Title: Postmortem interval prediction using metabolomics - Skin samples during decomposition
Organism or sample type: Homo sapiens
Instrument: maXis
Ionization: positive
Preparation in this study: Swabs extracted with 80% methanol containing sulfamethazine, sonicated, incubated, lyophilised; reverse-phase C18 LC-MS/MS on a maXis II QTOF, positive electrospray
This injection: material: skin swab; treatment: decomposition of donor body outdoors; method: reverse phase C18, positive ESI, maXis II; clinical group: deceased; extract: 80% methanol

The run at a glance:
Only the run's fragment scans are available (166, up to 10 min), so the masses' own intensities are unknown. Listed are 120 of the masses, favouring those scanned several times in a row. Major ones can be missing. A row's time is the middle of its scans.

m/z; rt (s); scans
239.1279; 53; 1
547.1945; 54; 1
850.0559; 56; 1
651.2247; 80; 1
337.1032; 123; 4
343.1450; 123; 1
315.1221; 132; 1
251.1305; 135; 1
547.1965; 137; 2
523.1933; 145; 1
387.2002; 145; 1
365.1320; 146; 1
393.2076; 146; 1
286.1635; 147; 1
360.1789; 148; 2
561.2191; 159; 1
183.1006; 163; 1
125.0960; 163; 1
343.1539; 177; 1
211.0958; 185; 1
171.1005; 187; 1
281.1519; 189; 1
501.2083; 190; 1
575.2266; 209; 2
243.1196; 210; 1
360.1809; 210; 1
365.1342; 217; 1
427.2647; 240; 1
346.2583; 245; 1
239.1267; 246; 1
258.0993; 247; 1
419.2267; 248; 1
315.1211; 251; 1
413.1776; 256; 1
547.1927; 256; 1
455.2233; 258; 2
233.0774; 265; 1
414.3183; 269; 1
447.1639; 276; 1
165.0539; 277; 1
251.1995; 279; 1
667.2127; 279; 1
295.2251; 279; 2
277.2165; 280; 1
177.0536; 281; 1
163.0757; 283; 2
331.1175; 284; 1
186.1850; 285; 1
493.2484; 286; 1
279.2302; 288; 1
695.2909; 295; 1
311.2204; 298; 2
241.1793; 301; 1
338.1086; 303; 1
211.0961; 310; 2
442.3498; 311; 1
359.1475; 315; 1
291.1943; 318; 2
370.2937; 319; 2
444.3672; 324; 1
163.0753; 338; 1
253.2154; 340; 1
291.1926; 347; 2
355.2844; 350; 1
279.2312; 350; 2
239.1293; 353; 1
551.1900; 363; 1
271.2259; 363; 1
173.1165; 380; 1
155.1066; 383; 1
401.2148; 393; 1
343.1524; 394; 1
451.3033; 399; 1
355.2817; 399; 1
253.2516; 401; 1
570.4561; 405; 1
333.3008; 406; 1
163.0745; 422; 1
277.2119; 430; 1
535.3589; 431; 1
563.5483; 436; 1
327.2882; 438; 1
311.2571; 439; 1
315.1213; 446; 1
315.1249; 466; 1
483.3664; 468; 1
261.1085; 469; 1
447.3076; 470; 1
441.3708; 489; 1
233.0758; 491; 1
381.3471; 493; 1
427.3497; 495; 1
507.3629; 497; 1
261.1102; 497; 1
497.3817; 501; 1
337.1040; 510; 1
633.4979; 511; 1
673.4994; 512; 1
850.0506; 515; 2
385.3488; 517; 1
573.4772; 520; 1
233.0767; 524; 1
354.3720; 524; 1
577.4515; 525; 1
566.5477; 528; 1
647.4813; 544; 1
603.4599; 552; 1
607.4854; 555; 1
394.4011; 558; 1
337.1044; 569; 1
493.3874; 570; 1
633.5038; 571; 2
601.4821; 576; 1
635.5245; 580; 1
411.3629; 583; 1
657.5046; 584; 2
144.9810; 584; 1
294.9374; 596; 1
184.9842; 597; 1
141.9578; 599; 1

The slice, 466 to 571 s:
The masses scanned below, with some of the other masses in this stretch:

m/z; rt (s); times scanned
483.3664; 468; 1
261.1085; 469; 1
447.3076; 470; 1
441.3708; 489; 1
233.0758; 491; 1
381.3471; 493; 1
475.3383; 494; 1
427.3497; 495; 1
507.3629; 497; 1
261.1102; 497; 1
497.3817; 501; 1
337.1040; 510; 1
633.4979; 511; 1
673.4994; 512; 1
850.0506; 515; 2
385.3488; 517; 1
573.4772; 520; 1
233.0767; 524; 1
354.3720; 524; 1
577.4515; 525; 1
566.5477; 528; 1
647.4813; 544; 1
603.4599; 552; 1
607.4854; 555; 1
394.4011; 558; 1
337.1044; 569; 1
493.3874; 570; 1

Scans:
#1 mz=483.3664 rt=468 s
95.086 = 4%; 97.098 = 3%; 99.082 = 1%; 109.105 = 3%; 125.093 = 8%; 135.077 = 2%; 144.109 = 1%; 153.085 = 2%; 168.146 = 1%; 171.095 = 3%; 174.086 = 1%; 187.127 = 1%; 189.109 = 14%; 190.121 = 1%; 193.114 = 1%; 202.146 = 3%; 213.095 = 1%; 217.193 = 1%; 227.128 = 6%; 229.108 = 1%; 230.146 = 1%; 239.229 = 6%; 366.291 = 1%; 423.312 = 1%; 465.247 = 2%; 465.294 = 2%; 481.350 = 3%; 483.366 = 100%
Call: Best ion formula, uncertain: C28H51O6+. Another ion of the same compound would help confirm this.

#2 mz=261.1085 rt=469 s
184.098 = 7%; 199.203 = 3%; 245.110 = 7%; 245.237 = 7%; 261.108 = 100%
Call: Best ion formula, uncertain: C13H18NaO4+. Another ion of the same compound would help confirm this.

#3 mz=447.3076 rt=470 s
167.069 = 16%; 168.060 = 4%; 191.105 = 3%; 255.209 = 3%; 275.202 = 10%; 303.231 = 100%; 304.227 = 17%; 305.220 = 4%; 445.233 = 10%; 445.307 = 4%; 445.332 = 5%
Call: Best ion formula, uncertain: C25H44NaO5+. Confidence 0.64.
Peak assignments:
  275.202 C18H27O2+

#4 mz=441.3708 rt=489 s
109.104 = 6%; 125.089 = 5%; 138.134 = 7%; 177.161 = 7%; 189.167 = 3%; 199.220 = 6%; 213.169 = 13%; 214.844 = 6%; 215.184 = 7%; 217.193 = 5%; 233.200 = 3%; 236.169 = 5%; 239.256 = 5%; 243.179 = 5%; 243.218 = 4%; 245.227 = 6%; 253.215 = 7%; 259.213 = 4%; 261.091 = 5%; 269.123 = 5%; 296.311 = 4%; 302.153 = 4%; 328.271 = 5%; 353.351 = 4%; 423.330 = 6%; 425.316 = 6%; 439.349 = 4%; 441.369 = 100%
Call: Best ion formula, uncertain: C30H49O2+. A better scan would help confirm this.

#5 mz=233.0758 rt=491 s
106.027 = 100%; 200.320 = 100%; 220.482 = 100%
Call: Best ion formula, uncertain: C11H14NaO4+. Another ion of the same compound would help confirm this.

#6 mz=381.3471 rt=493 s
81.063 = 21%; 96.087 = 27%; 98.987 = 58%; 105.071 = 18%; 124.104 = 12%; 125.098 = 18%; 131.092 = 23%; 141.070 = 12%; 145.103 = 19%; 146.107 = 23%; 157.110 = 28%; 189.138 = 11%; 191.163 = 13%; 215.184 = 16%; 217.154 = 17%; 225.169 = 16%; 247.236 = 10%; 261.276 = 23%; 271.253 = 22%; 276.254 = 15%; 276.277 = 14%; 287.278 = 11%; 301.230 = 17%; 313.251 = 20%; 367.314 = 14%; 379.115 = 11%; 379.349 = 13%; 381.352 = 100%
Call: Best ion formula, uncertain: C28H45+. A better scan would help confirm this. Some main peaks are unassigned, so the spectrum may be mixed.

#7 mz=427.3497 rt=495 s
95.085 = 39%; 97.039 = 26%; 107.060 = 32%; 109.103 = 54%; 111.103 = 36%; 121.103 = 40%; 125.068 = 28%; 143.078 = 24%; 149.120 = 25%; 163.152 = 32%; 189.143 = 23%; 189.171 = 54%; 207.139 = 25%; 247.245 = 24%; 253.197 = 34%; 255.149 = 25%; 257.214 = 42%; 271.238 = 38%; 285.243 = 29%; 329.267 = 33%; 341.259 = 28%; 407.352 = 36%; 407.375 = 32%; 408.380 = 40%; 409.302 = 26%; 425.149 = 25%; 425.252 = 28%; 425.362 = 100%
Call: By mass alone: 121.103 C9H13+, 109.103 C8H13+.

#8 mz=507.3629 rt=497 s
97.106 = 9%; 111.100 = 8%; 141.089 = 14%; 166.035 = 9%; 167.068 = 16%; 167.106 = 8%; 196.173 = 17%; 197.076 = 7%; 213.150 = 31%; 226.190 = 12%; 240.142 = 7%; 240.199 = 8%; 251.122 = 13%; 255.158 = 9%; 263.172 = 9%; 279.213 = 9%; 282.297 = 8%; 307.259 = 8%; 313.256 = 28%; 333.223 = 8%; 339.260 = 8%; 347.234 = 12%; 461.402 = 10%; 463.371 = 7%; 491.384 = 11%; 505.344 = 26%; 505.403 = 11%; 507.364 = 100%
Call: Precursor loses CO2 to 463.371.

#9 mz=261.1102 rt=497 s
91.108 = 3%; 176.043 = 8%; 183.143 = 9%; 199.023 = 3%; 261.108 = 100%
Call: Best ion formula, uncertain: C13H18NaO4+. Another ion of the same compound would help confirm this.

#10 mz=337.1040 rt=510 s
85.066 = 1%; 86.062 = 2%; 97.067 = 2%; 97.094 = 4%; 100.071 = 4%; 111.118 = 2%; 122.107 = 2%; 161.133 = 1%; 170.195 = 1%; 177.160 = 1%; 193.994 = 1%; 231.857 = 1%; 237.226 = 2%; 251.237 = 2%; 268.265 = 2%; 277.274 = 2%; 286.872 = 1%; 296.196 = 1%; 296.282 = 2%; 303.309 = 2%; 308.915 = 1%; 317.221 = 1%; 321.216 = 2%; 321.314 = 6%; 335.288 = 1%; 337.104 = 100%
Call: Best ion formula, uncertain: C18H18NaO5+. Another ion of the same compound would help confirm this.

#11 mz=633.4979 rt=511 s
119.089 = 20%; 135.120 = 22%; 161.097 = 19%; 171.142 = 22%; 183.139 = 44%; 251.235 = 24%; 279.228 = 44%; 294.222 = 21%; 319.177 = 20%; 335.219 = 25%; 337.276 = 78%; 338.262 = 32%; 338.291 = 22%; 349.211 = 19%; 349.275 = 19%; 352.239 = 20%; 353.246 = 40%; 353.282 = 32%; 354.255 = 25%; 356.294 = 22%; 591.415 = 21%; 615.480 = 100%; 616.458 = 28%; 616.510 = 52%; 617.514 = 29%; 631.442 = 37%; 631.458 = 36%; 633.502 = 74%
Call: Best ion formula, uncertain: C34H69N2O8+. A better scan would help confirm this.

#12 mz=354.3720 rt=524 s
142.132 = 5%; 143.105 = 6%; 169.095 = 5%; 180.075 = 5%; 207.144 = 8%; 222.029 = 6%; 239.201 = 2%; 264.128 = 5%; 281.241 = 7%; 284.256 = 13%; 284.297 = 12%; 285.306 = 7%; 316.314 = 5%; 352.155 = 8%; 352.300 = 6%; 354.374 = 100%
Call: Best ion formula, uncertain: C23H48NO+. A better scan would help confirm this.

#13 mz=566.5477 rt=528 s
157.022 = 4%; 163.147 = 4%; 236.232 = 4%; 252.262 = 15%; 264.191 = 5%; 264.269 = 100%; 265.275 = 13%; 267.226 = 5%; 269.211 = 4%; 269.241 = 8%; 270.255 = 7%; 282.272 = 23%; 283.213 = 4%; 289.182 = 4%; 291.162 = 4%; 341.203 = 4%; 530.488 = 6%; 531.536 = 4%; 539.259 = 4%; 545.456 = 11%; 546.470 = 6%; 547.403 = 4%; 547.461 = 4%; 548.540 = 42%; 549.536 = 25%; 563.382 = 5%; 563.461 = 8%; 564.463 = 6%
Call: Probably Cer 36:1;O2, C36H71NO3, as [M+H]+. Confidence 0.75.
Peak assignments:
  163.147 C12H19+
  264.269 C18H34N+
  269.211 C16H29O3+
  548.540 C36H70NO2+ (H2O lost)

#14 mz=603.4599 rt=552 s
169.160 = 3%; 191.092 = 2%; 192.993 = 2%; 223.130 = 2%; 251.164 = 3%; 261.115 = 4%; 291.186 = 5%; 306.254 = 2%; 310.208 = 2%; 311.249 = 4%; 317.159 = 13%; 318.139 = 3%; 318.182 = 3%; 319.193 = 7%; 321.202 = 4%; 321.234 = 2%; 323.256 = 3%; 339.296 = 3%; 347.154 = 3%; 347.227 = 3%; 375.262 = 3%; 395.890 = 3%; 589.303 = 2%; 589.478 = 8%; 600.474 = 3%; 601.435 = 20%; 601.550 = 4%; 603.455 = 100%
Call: Best ion formula, uncertain: C35H64NaO6+. Another ion of the same compound would help confirm this.

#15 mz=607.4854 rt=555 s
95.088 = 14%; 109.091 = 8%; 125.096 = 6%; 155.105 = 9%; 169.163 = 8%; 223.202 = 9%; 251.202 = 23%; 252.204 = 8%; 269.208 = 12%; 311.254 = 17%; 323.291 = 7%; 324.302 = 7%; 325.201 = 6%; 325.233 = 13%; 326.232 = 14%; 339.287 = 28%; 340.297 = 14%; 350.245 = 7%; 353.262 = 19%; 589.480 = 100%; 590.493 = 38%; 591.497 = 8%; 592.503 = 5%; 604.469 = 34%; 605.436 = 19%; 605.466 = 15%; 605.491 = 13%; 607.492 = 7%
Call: Best ion formula, uncertain: C37H67O6+. A better scan would help confirm this. Confidence 0.77.
Peak assignments:
  125.096 C8H13O+
  155.105 C9H15O2+
  251.202 C16H27O2+
  269.208 C16H29O3+
  325.201 C18H29O5+
  339.287 C21H39O3+
  589.480 C37H65O5+ (H2O lost)
  607.492 C37H67O6+ (precursor)

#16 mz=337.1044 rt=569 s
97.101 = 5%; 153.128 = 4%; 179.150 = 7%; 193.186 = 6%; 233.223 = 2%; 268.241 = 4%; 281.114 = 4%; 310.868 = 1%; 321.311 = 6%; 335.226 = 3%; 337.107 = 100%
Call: Best ion formula, uncertain: C18H18NaO5+. Another ion of the same compound would help confirm this.

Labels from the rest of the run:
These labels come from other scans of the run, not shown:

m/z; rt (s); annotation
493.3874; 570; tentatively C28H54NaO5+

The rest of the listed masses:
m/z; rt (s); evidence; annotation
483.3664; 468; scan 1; tentatively C28H51O6+
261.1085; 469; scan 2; tentatively C13H18NaO4+
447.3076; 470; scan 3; tentatively C25H44NaO5+
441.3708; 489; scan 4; tentatively C30H49O2+
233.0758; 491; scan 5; tentatively C11H14NaO4+
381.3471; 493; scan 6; tentatively C28H45+ (the spectrum may be mixed)
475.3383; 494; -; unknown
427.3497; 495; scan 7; unknown
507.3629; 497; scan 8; unknown
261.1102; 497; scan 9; tentatively C13H18NaO4+
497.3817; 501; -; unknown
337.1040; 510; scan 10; tentatively C18H18NaO5+
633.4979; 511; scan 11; tentatively C34H69N2O8+
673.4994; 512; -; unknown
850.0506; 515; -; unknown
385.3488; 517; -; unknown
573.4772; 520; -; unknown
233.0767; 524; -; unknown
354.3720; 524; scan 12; tentatively C23H48NO+
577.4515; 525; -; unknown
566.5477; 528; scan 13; likely Cer 36:1;O2, C36H71NO3 [M+H]+
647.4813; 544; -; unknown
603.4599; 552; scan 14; tentatively C35H64NaO6+
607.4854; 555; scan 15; tentatively C37H67O6+
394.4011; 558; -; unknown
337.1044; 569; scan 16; tentatively C18H18NaO5+